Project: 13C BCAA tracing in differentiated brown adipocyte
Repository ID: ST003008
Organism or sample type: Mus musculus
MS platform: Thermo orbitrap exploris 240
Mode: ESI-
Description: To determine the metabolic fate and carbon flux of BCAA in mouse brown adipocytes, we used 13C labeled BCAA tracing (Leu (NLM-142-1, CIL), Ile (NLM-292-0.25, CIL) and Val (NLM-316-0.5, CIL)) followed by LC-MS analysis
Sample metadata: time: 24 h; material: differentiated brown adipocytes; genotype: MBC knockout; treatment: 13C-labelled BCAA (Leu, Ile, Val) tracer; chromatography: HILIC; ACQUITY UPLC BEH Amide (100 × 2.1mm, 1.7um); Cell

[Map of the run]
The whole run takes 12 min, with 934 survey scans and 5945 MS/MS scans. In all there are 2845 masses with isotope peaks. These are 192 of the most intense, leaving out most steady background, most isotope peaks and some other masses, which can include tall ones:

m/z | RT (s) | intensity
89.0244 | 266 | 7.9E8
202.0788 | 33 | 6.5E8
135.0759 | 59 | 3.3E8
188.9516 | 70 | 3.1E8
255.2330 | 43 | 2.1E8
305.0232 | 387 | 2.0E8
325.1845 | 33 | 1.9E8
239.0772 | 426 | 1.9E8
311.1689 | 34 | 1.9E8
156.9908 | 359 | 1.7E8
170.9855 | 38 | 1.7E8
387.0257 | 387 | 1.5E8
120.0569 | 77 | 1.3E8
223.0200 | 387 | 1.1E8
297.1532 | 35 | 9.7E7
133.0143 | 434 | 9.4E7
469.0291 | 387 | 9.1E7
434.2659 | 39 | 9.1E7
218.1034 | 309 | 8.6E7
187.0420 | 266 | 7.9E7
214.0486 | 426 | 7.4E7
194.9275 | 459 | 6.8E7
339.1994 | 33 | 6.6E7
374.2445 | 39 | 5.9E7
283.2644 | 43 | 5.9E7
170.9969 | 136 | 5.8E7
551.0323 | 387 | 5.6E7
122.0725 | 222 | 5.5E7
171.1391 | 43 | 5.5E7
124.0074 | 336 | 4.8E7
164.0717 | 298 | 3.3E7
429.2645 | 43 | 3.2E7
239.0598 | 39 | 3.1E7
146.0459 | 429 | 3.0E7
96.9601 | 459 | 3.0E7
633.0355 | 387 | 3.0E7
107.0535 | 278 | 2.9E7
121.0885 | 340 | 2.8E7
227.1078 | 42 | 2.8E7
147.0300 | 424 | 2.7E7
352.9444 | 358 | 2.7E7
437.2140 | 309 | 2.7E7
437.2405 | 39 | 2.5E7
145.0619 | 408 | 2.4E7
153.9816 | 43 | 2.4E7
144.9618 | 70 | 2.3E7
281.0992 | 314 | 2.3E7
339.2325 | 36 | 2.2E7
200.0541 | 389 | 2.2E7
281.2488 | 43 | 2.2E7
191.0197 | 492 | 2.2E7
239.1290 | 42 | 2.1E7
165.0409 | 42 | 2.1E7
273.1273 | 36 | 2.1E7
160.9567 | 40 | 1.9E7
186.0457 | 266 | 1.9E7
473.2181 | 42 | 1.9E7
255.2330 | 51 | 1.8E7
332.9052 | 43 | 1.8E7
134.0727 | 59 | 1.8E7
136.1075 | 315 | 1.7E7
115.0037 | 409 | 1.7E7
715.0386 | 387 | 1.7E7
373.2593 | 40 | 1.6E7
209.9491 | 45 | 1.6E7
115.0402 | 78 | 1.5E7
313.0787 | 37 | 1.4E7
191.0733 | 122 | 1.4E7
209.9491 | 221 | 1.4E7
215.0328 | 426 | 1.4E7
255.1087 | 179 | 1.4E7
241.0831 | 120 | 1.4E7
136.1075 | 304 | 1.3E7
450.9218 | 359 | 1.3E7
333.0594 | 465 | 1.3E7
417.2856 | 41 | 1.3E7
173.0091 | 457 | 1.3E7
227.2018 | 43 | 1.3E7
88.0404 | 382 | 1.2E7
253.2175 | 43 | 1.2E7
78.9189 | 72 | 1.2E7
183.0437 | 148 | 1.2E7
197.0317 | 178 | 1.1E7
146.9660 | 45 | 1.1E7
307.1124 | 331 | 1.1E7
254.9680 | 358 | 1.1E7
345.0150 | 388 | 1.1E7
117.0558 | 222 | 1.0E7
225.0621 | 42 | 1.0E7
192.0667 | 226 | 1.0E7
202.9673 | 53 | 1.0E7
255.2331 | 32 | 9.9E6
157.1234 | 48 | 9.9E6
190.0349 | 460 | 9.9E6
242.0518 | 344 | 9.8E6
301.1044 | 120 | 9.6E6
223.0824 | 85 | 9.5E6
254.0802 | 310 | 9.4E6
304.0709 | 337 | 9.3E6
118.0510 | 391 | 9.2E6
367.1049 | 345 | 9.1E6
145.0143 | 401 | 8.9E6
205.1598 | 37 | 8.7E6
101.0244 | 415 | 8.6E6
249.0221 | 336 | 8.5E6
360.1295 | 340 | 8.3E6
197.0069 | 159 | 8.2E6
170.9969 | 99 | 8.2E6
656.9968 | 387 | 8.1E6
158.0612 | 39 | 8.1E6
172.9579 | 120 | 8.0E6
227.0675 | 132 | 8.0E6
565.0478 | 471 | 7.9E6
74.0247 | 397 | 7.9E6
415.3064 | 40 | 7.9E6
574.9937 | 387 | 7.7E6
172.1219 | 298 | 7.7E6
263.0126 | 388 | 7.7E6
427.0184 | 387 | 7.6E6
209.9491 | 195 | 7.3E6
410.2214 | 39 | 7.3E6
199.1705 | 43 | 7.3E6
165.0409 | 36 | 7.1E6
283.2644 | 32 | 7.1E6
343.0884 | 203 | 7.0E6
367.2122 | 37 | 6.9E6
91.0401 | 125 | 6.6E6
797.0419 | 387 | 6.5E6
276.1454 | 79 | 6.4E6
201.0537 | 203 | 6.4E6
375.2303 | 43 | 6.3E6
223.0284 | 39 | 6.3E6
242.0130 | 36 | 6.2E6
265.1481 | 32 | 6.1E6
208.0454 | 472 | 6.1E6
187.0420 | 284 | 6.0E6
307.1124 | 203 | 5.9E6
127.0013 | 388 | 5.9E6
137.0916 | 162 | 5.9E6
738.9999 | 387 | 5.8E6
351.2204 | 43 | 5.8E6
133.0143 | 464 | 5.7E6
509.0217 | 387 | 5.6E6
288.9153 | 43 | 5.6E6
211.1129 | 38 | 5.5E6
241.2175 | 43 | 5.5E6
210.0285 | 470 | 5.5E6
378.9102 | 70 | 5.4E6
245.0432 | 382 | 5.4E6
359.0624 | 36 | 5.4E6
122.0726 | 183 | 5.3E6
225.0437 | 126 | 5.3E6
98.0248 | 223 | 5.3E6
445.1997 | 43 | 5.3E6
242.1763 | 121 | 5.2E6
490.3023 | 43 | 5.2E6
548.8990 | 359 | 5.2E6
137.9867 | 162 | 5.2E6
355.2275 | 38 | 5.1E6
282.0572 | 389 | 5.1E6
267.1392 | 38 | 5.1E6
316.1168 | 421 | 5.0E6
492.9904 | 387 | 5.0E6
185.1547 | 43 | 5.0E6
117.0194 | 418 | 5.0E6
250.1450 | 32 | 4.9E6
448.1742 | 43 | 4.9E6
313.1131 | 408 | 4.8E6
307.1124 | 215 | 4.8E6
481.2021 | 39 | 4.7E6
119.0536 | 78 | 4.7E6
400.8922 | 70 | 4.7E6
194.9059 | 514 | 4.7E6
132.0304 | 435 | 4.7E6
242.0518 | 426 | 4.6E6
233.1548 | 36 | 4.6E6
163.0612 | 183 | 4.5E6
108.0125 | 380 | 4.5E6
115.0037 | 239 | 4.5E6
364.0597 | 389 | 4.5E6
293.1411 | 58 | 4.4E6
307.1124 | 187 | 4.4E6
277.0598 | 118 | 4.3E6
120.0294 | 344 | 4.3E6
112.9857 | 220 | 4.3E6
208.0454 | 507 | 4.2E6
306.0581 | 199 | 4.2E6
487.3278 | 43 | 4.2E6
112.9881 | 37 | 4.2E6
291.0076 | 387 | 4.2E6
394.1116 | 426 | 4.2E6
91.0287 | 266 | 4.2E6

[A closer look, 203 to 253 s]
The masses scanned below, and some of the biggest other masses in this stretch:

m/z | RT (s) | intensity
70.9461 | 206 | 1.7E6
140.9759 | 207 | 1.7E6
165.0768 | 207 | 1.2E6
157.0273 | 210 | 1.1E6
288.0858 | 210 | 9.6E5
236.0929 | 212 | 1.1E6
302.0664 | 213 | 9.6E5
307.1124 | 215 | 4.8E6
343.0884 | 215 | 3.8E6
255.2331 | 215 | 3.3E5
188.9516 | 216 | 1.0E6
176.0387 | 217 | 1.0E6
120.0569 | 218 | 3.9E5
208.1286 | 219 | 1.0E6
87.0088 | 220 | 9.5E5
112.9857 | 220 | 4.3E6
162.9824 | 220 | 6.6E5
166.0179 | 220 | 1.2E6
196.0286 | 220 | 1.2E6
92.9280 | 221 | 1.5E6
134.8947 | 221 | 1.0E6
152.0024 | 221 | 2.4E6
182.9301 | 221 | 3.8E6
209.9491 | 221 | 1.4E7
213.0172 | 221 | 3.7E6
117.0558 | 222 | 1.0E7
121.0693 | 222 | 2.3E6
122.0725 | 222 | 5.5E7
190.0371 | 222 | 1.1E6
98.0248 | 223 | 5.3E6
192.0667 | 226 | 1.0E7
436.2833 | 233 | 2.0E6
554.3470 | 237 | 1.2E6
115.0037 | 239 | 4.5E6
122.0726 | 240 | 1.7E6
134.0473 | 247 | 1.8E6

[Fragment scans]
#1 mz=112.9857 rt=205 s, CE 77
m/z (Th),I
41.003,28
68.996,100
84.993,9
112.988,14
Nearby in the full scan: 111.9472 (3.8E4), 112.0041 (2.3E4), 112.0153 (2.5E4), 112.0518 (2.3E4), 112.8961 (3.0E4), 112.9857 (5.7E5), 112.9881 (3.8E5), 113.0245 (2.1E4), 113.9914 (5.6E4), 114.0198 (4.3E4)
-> Likely Trifluoroacetic acid, O=C(O)C(F)(F)F (C2HF3O2, [M-H]-). Confidence 0.81. Likely class: Carboxylic acids and derivatives.
Structure candidates for C2HF3O2 [M-H]-, most likely first:
Trifluoroacetic acid, O=C(O)C(F)(F)F 81%
something else 19%
Peaks:
68.996: CF3- (loss of CO2)

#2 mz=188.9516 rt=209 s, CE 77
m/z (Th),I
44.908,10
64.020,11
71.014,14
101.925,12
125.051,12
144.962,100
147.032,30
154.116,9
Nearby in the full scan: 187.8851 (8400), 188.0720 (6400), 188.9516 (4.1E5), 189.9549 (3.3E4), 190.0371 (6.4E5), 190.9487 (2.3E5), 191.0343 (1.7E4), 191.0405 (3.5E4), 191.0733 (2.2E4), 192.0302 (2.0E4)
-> C7H3Cl2O2-; most likely C7H4Cl2O2 as [M-H]-. No structure assigned. Confidence 0.92. Likely class: Benzene and substituted derivatives. A better scan would help confirm this.
Structure candidates for C7H4Cl2O2 [M-H]-, most likely first:
2,4-Dichlorobenzoic acid, O=C(O)c1ccc(Cl)cc1Cl 44%
3,4-dichlorobenzoic acid, O=C(O)c1ccc(Cl)c(Cl)c1 10%
2,5-dichlorobenzoic acid, O=C(O)c1cc(Cl)ccc1Cl 8%
something else 38%
Peaks:
71.014: C3H3O2-
144.962: C6H3Cl2- (loss of CO2)

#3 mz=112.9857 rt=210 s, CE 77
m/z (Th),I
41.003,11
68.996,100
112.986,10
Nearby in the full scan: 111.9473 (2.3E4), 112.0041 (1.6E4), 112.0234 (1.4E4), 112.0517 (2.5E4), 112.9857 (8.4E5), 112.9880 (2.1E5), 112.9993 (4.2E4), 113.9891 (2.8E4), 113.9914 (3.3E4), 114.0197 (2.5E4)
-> Likely Trifluoroacetic acid, O=C(O)C(F)(F)F (C2HF3O2, [M-H]-). Confidence 0.77. Likely class: Carboxylic acids and derivatives. A better scan would help confirm this.
Structure candidates for C2HF3O2 [M-H]-, most likely first:
Trifluoroacetic acid, O=C(O)C(F)(F)F 77%
something else 23%
Peaks:
68.996: CF3- (loss of CO2)
112.986: C2F3O2- precursor

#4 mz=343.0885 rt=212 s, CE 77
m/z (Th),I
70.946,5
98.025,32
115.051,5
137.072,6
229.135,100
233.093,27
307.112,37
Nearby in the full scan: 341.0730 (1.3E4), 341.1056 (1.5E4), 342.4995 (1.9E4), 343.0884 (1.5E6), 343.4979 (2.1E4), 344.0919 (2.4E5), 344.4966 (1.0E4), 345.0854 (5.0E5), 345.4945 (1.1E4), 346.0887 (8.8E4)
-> Tentatively benzylpenilloic acid, CC1(C)SC(CNC(=O)Cc2ccccc2)NC1C(=O)O (C15H20N2O3S, [M+Cl]-). Another ion of the same compound would help confirm this. Confidence 0.70.
Peaks:
98.025: C4H4NO2-
115.051: C4H7N2O2-
137.072: C7H9N2O-
229.135: C14H17N2O-
233.093: C12H13N2O3-
307.112: C15H19N2O3S- (loss of HCl)

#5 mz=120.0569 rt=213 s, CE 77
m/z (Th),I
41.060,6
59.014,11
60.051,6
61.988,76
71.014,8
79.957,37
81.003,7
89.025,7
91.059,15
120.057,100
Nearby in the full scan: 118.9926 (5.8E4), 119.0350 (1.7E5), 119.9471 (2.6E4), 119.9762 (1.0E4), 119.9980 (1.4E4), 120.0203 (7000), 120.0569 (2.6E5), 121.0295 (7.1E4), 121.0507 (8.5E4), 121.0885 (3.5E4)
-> No annotation.

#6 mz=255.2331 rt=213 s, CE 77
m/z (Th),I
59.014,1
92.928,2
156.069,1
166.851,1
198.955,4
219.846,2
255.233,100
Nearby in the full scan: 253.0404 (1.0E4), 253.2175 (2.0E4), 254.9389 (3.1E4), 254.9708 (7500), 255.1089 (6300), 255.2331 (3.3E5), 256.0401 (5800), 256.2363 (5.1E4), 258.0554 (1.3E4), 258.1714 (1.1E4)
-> Best ion formula, uncertain: C16H31O2-. A better scan would help confirm this.

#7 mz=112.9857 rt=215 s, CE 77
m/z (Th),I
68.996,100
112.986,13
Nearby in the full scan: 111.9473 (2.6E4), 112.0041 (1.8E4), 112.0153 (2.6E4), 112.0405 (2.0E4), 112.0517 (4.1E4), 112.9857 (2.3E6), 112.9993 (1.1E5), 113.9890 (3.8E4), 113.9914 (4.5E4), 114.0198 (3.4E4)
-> Likely Trifluoroacetic acid, O=C(O)C(F)(F)F (C2HF3O2, [M-H]-). Confidence 0.82. Likely class: Carboxylic acids and derivatives.
Structure candidates for C2HF3O2 [M-H]-, most likely first:
Trifluoroacetic acid, O=C(O)C(F)(F)F 82%
something else 18%
Peaks:
68.996: CF3- (loss of CO2)
112.986: C2F3O2- precursor

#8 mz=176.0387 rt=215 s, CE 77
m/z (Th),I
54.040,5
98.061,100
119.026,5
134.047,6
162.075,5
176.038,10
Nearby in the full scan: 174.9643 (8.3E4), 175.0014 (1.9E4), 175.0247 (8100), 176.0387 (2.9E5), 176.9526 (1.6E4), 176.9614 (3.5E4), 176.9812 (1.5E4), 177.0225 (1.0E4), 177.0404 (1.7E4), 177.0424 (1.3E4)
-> C6H10NO3S-; most likely C6H11NO3S as [M-H]-. No structure assigned. Confidence 0.89. Likely class: Carboxylic acids and derivatives.
Peaks:
98.061: C5H8NO- (loss of CH2O2S)
176.038: C6H10NO3S- precursor

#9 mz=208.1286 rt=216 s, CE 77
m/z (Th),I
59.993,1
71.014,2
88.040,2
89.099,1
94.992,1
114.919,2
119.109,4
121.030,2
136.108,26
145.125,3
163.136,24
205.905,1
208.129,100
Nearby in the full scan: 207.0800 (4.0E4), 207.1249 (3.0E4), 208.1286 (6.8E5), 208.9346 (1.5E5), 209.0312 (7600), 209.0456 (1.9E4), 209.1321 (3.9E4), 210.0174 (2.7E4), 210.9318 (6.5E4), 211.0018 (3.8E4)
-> Low-mass fragments fit 88.040 C3H6NO2-.

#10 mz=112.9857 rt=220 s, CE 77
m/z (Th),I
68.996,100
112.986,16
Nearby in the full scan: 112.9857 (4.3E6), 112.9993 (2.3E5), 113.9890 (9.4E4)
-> Likely Trifluoroacetic acid, O=C(O)C(F)(F)F (C2HF3O2, [M-H]-). Confidence 0.82. Likely class: Carboxylic acids and derivatives.
Structure candidates for C2HF3O2 [M-H]-, most likely first:
Trifluoroacetic acid, O=C(O)C(F)(F)F 82%
something else 18%
Peaks:
68.996: CF3- (loss of CO2)
112.986: C2F3O2- precursor

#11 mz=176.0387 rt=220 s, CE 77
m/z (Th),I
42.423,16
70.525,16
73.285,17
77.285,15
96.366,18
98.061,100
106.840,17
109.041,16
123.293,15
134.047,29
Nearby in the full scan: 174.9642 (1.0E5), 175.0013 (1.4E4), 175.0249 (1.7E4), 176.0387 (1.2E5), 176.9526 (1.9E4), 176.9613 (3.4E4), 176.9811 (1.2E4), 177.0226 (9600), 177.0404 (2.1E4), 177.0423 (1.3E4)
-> C6H10NO3S-; most likely C6H11NO3S as [M-H]-. No structure assigned. Some main peaks are unassigned, so the spectrum may be mixed.

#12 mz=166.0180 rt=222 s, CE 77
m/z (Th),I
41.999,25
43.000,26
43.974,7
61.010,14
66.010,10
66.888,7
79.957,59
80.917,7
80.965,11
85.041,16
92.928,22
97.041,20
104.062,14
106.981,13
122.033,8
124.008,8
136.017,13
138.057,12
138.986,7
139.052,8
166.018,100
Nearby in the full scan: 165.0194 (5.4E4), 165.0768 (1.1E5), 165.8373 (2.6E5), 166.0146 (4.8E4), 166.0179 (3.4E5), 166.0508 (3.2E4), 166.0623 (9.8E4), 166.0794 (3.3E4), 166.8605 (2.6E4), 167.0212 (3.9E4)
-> Likely N-Acetyltaurine, CC(=O)NCCS(=O)(=O)O (C4H9NO4S, [M-H]-). The spectrum may be mixed.

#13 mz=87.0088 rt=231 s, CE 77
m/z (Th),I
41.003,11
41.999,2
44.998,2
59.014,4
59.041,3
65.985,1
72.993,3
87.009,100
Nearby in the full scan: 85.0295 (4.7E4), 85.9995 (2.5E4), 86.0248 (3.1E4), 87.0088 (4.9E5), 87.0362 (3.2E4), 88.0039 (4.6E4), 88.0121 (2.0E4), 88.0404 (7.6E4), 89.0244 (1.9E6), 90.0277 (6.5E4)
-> Composition C3H3O3-; not identified further. Confidence 1.00.
Peaks:
41.003: C2HO- (loss of CH2O2)
44.998: CHO2- (loss of C2H2O)
59.014: C2H3O2- (loss of CO)
72.993: C2HO3- (loss of CH2)
87.009: C3H3O3- precursor

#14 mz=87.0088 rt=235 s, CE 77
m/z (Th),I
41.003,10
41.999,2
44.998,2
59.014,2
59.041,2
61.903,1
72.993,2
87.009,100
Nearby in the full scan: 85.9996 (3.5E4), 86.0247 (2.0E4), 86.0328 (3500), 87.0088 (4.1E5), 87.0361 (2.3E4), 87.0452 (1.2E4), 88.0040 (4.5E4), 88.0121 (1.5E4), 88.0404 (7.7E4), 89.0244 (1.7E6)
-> Composition C3H3O3-; not identified further. Confidence 1.00.
Peaks:
41.003: C2HO- (loss of CH2O2)
44.998: CHO2- (loss of C2H2O)
59.014: C2H3O2- (loss of CO)
72.993: C2HO3- (loss of CH2)
87.009: C3H3O3- precursor

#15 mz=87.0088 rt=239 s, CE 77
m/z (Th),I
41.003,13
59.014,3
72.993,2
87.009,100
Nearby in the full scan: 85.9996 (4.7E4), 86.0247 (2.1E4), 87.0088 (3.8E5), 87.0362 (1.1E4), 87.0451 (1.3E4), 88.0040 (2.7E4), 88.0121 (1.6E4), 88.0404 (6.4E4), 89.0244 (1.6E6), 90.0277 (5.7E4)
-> Composition C3H3O3-; not identified further. Confidence 1.00.
Peaks:
41.003: C2HO- (loss of CH2O2)
59.014: C2H3O2- (loss of CO)
72.993: C2HO3- (loss of CH2)
87.009: C3H3O3- precursor

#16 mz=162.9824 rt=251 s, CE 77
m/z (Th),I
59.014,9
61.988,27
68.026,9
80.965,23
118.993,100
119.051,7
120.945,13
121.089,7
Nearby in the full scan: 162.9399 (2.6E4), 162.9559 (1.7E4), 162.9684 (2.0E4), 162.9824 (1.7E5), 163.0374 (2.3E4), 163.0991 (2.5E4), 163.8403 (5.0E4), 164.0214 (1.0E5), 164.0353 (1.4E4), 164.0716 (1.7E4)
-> Best ion formula, uncertain: C3F5O2-. This spectrum alone may not be enough to confirm it. Confidence 0.69.
Peaks:
118.993: C2F5- (loss of CO2)

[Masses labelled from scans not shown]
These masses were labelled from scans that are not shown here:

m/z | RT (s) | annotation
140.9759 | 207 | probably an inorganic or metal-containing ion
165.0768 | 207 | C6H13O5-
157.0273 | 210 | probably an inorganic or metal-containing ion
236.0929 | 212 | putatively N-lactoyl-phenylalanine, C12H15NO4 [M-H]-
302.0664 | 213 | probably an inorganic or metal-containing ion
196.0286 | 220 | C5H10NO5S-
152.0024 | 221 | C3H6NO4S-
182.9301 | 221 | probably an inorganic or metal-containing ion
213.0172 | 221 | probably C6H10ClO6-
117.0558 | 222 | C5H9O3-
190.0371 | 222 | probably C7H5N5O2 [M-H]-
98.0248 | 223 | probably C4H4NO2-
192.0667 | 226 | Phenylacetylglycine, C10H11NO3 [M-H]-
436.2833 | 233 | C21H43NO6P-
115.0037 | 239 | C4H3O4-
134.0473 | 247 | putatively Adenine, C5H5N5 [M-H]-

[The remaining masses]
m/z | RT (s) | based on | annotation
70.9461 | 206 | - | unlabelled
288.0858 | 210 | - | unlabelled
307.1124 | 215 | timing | probably [M-H]- of the molecule that gives 343.0884 (tentatively benzylpenilloic acid)
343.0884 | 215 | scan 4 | tentatively benzylpenilloic acid, C15H20N2O3S [M+Cl]-
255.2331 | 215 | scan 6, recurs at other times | tentatively C16H31O2- (perhaps background, or a peak's tail)
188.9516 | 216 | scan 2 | probably C7H4Cl2O2 [M-H]-
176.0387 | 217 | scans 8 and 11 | probably C6H11NO3S [M-H]-
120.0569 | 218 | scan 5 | unlabelled
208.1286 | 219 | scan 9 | unlabelled
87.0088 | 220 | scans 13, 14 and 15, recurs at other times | C3H3O3- (perhaps background, or a peak's tail)
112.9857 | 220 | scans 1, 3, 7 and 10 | likely Trifluoroacetic acid, C2HF3O2 [M-H]-, usually a lab contaminant
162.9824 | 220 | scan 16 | tentatively C3F5O2-
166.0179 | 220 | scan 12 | likely N-Acetyltaurine, C4H9NO4S [M-H]- (the spectrum may be mixed)
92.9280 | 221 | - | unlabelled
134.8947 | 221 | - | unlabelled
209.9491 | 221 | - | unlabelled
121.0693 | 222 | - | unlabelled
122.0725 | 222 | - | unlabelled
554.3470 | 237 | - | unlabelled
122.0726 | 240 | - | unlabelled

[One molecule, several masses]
- At 215 s, 2 masses probably come from one molecule, tentatively benzylpenilloic acid (C15H20N2O3S): 343.0884 [M+Cl]- and 307.1124 [M-H]-.